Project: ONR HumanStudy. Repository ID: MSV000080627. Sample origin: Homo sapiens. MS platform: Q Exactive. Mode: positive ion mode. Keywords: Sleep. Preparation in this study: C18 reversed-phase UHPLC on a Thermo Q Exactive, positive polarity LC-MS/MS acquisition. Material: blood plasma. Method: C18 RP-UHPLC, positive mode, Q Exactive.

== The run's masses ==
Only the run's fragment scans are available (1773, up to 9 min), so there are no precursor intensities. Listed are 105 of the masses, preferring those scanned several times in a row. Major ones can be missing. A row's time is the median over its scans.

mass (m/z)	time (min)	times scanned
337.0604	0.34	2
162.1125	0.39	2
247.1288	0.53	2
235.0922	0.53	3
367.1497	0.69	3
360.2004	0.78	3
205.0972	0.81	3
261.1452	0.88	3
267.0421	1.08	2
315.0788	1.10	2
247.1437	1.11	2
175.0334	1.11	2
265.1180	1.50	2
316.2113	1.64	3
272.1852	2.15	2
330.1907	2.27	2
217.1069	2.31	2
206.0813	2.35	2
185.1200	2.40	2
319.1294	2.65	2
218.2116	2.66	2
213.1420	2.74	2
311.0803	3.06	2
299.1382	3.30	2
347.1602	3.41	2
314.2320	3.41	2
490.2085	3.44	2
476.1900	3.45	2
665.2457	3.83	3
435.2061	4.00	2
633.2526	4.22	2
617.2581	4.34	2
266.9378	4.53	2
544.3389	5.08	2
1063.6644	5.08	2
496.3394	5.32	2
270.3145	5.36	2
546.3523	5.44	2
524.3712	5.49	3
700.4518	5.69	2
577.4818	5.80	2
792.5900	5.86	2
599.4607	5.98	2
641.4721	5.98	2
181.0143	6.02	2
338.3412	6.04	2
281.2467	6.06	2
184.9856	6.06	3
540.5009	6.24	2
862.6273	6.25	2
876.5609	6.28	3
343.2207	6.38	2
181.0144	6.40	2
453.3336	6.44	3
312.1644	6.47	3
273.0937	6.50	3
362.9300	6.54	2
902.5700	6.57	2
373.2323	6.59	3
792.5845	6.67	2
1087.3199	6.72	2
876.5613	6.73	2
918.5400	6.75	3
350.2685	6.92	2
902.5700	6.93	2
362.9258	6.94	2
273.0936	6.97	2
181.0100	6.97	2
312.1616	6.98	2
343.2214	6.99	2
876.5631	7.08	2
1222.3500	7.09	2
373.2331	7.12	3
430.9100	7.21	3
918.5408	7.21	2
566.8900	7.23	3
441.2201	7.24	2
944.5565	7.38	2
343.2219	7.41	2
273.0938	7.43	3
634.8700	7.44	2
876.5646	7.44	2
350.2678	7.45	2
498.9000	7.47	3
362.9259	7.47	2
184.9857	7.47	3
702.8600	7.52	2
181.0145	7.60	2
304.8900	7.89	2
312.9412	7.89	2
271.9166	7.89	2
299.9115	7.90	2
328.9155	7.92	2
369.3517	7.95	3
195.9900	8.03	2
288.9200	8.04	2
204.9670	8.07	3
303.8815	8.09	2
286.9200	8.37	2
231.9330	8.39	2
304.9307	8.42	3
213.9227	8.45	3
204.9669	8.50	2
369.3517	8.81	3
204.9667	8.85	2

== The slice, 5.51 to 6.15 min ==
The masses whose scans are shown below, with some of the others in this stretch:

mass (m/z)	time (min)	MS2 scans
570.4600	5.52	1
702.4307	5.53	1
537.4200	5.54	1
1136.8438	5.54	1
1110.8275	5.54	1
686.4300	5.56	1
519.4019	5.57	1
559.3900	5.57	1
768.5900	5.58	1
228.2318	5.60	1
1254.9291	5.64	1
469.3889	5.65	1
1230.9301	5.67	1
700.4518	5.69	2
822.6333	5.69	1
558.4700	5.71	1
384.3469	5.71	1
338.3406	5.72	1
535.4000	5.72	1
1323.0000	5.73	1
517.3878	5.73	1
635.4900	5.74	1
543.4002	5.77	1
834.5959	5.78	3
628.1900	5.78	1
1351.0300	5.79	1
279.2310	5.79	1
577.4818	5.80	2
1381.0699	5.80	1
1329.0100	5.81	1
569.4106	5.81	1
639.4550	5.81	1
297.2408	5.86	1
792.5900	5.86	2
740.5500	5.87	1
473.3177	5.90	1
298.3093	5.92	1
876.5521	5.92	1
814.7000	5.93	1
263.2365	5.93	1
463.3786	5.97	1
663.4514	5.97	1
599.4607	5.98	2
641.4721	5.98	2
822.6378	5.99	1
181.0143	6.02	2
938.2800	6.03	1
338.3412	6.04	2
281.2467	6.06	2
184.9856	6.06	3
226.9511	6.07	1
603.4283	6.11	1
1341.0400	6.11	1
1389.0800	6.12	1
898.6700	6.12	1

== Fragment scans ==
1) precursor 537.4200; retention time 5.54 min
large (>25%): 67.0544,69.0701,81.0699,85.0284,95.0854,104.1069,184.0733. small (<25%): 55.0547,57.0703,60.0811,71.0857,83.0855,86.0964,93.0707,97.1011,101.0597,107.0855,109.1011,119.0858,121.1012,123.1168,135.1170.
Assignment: Fragments with one fitting formula: 135.1170 C10H15+, 123.1168 C9H15+, 121.1012 C9H13+, 119.0858 C9H11+, 109.1011 C8H13+, 107.0855 C8H11+, 104.1069 C5H14NO+, 97.1011 C7H13+, 95.0854 C7H11+, 93.0707 C7H9+, 86.0964 C5H12N+, 85.0284 C4H5O2+, 83.0855 C6H11+, 81.0699 C6H9+, 71.0857 C5H11+, 69.0701 C5H9+, 67.0544 C5H7+, 60.0811 C3H10N+, 57.0703 C4H9+, 55.0547 C4H7+. Commonly read as 104.1069 (choline), 85.0284 (the acylcarnitine marker), though other structures fit.

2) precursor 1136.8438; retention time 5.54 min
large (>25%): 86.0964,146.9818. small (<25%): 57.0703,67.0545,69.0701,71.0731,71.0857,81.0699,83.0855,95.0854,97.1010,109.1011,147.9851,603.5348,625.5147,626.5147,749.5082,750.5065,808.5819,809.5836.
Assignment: Fragments with one fitting formula: 95.0854 C7H11+, 86.0964 C5H12N+, 81.0699 C6H9+.

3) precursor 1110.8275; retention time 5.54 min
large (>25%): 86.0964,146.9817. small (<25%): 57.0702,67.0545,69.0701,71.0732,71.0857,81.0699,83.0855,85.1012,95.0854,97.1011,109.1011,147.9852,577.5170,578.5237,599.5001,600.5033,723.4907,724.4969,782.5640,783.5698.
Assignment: Fragments with one fitting formula: 95.0854 C7H11+, 86.0964 C5H12N+, 81.0699 C6H9+, 57.0702 C4H9+.

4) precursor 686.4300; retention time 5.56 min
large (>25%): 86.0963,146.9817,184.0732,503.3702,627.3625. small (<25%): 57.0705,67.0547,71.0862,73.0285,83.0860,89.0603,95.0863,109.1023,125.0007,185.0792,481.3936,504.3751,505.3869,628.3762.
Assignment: Fragments with one fitting formula: 95.0863 C7H11+, 89.0603 C4H9O2+, 86.0963 C5H12N+, 73.0285 C3H5O2+, 71.0862 C5H11+.

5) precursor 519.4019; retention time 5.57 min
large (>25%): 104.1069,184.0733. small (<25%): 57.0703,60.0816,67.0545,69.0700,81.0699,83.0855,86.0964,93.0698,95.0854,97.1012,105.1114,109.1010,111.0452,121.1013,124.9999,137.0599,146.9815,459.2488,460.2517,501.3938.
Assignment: Fragments with one fitting formula: 121.1013 C9H13+, 109.1010 C8H13+, 104.1069 C5H14NO+, 97.1012 C7H13+, 95.0854 C7H11+, 93.0698 C7H9+, 86.0964 C5H12N+, 83.0855 C6H11+, 81.0699 C6H9+, 69.0700 C5H9+, 67.0545 C5H7+, 60.0816 C3H10N+. Commonly read as 104.1069 (choline), though other structures fit.

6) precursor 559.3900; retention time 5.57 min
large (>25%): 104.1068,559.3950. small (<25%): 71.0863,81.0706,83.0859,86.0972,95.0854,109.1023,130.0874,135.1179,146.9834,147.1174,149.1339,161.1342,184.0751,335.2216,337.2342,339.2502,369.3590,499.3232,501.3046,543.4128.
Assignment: Fragments with one fitting formula: 147.1174 C11H15+, 104.1068 C5H14NO+, 95.0854 C7H11+, 86.0972 C5H12N+, 83.0859 C6H11+, 81.0706 C6H9+, 71.0863 C5H11+. Commonly read as 104.1068 (choline), though other structures fit.

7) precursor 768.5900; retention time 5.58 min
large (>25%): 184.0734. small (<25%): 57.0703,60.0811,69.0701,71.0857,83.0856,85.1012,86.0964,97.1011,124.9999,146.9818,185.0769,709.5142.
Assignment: Tentative composition C44H83NO7P+. Estimated probability 0.85. Class: Glycerophospholipids.
Annotated peaks: m/z 57.0703 C4H9+; m/z 71.0857 C5H11+; m/z 86.0964 C5H12N+; m/z 124.9999 C2H6O4P+; m/z 184.0734 C5H15NO4P+

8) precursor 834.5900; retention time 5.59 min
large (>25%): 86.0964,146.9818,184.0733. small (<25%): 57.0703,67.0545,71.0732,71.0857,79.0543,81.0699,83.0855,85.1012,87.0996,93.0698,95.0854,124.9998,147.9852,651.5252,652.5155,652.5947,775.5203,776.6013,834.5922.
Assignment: Likely formula C46H86NO8P ([M+Na]+, ion C46H86NNaO8P+). Estimated probability 0.83. Class: Glycerophospholipids.
Annotated peaks: m/z 57.0703 C4H9+; m/z 67.0545 C5H7+; m/z 71.0857 C5H11+; m/z 81.0699 C6H9+; m/z 86.0964 C5H12N+; m/z 93.0698 C7H9+; m/z 95.0854 C7H11+; m/z 146.9818 C2H5NaO4P+; m/z 775.5203 C43H77NaO8P+ (C3H9N lost); m/z 834.5922 C46H86NNaO8P+ (precursor)

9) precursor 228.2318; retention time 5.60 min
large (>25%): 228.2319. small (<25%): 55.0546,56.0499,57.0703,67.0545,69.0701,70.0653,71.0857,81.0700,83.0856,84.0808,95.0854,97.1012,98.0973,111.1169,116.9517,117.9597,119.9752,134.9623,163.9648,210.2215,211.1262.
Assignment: Composition C14H30NO+; not identified further. Estimated probability 1.00.
Annotated peaks: m/z 55.0546 C4H7+; m/z 56.0499 C3H6N+; m/z 57.0703 C4H9+; m/z 67.0545 C5H7+; m/z 69.0701 C5H9+; m/z 70.0653 C4H8N+; m/z 71.0857 C5H11+; m/z 81.0700 C6H9+; m/z 83.0856 C6H11+; m/z 84.0808 C5H10N+; m/z 95.0854 C7H11+; m/z 97.1012 C7H13+; m/z 98.0973 C6H12N+; m/z 111.1169 C8H15+; m/z 210.2215 C14H28N+ (H2O lost); m/z 228.2319 C14H30NO+ (precursor)

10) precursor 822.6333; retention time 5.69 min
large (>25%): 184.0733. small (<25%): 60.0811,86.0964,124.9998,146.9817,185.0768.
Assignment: Probably PC O-40:5, C48H88NO7P, as [M+H]+. Estimated probability 0.89.
Annotated peaks: m/z 86.0964 C5H12N+; m/z 124.9998 C2H6O4P+; m/z 184.0733 C5H15NO4P+

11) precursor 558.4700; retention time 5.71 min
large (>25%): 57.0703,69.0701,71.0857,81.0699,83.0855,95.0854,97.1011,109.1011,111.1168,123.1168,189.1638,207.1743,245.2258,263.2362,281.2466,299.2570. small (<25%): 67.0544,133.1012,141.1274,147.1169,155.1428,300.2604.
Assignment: Likely formula C32H60O6 ([M+NH4]+, ion C32H64NO6+). Estimated probability 0.93.
Annotated peaks: m/z 57.0703 C4H9+; m/z 67.0544 C5H7+; m/z 69.0701 C5H9+; m/z 71.0857 C5H11+; m/z 81.0699 C6H9+; m/z 83.0855 C6H11+; m/z 95.0854 C7H11+; m/z 97.1011 C7H13+; m/z 109.1011 C8H13+; m/z 111.1168 C8H15+; m/z 123.1168 C9H15+; m/z 133.1012 C10H13+; m/z 141.1274 C9H17O+; m/z 147.1169 C11H15+; m/z 155.1428 C10H19O+; m/z 189.1638 C14H21+; m/z 207.1743 C14H23O+; m/z 245.2258 C18H29+; m/z 263.2362 C18H31O+; m/z 281.2466 C18H33O2+; m/z 299.2570 C18H35O3+

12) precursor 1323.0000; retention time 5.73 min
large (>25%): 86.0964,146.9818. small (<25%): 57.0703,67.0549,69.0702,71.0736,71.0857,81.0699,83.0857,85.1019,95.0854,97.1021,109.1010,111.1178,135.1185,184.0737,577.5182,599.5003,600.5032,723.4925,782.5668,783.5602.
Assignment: Fragments with one fitting formula: 95.0854 C7H11+, 86.0964 C5H12N+, 71.0857 C5H11+.

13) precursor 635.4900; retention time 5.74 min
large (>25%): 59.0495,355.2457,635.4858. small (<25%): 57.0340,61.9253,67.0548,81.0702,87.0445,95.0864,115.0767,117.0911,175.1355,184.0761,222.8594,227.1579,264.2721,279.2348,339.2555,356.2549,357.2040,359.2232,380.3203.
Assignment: Fragments with one fitting formula: 95.0864 C7H11+, 87.0445 C4H7O2+, 81.0702 C6H9+, 67.0548 C5H7+, 59.0495 C3H7O+, 57.0340 C3H5O+.

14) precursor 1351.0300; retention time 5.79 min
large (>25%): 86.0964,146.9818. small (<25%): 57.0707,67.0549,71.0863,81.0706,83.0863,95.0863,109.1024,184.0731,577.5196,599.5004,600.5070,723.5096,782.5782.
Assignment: Fragments with one fitting formula: 95.0863 C7H11+, 86.0964 C5H12N+, 81.0706 C6H9+, 57.0707 C4H9+.

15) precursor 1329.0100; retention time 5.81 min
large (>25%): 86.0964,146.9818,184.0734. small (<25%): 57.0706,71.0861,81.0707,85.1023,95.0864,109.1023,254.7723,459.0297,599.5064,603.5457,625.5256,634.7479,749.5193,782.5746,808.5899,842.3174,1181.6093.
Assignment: Fragments with one fitting formula: 95.0864 C7H11+, 86.0964 C5H12N+.

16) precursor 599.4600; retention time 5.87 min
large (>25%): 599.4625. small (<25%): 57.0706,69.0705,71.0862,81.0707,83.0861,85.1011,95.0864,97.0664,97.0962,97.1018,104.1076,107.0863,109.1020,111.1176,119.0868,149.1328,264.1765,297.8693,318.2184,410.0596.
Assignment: Tentative composition C36H64NaO5+.
Annotated peaks: m/z 57.0706 C4H9+; m/z 69.0705 C5H9+; m/z 71.0862 C5H11+; m/z 81.0707 C6H9+; m/z 83.0861 C6H11+; m/z 85.1011 C6H13+; m/z 95.0864 C7H11+; m/z 97.1018 C7H13+; m/z 107.0863 C8H11+; m/z 109.1020 C8H13+; m/z 111.1176 C8H15+; m/z 149.1328 C11H17+; m/z 599.4625 C36H64NaO5+ (precursor)

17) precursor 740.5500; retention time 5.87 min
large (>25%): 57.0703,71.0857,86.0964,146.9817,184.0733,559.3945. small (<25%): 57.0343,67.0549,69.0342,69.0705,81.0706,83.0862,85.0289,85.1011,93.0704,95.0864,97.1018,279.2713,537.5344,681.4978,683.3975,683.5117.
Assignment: Likely formula C40H80NO7P ([M+Na]+, ion C40H80NNaO7P+). Estimated probability 0.89. Class: Glycerophospholipids.
Annotated peaks: m/z 57.0343 C3H5O+; m/z 57.0703 C4H9+; m/z 67.0549 C5H7+; m/z 69.0342 C4H5O+; m/z 69.0705 C5H9+; m/z 71.0857 C5H11+; m/z 81.0706 C6H9+; m/z 83.0862 C6H11+; m/z 85.0289 C4H5O2+; m/z 85.1011 C6H13+; m/z 86.0964 C5H12N+; m/z 93.0704 C7H9+; m/z 95.0864 C7H11+; m/z 97.1018 C7H13+; m/z 146.9817 C2H5NaO4P+

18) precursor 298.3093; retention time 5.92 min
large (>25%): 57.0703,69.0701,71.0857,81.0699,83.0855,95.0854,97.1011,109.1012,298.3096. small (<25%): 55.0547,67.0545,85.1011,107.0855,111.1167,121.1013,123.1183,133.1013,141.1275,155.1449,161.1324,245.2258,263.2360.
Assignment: Composition C19H40NO+; not identified further. Estimated probability 0.99.
Annotated peaks: m/z 55.0547 C4H7+; m/z 57.0703 C4H9+; m/z 67.0545 C5H7+; m/z 69.0701 C5H9+; m/z 71.0857 C5H11+; m/z 81.0699 C6H9+; m/z 83.0855 C6H11+; m/z 85.1011 C6H13+; m/z 95.0854 C7H11+; m/z 97.1011 C7H13+; m/z 107.0855 C8H11+; m/z 109.1012 C8H13+; m/z 111.1167 C8H15+; m/z 121.1013 C9H13+; m/z 141.1275 C9H17O+; m/z 298.3096 C19H40NO+ (precursor)

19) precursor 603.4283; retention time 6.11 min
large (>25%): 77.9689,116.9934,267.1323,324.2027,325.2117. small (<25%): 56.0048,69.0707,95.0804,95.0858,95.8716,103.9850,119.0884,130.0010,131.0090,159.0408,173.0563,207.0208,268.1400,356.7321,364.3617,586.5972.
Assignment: Fragments with one fitting formula: 95.0858 C7H11+, 69.0707 C5H9+.

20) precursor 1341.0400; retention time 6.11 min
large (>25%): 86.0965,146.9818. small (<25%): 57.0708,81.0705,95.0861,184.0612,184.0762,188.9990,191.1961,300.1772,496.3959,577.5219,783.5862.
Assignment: Fragments with one fitting formula: 95.0861 C7H11+, 86.0965 C5H12N+.

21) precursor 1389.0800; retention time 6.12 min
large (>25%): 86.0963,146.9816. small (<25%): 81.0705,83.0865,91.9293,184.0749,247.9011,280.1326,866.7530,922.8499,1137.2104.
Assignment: Fragments with one fitting formula: 86.0963 C5H12N+, 83.0865 C6H11+, 81.0705 C6H9+.

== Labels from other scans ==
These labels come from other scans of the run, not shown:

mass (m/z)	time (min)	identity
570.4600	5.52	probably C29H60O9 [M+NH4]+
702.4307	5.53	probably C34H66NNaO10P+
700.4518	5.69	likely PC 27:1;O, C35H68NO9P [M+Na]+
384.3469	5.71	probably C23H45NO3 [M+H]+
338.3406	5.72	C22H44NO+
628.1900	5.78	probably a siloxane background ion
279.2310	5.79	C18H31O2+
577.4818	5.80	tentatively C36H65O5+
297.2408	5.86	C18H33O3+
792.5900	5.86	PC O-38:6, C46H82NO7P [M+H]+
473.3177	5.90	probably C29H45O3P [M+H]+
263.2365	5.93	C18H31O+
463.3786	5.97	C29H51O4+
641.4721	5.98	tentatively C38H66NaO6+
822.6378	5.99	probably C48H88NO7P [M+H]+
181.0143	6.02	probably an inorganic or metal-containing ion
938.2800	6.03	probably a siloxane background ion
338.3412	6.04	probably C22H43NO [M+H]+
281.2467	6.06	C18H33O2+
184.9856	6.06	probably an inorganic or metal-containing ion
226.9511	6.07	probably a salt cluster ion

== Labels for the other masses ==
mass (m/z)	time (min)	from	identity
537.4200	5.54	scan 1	unlabelled
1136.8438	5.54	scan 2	unlabelled
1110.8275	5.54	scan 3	unlabelled
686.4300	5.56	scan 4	unlabelled
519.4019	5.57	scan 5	unlabelled
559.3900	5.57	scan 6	unlabelled
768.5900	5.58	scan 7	tentatively C44H83NO7P+
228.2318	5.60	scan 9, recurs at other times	C14H30NO+ (perhaps background, or a peak's tail)
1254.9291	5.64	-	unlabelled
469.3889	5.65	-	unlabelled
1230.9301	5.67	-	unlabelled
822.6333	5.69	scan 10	likely PC O-40:5, C48H88NO7P [M+H]+
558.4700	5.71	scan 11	probably C32H60O6 [M+NH4]+
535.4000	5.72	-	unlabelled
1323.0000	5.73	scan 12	unlabelled
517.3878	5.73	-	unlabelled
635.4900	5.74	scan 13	unlabelled
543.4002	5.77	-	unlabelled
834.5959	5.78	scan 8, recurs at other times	probably C46H86NO8P [M+Na]+ (perhaps background, or a peak's tail)
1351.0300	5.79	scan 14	unlabelled
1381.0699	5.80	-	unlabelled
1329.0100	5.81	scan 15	unlabelled
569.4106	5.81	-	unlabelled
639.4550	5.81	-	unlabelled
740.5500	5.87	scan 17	probably C40H80NO7P [M+Na]+
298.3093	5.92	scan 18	C19H40NO+
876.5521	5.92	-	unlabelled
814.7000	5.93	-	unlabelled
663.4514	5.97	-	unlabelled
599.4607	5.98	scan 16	tentatively C36H64NaO5+
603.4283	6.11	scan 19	unlabelled
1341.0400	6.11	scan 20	unlabelled
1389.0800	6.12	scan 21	unlabelled
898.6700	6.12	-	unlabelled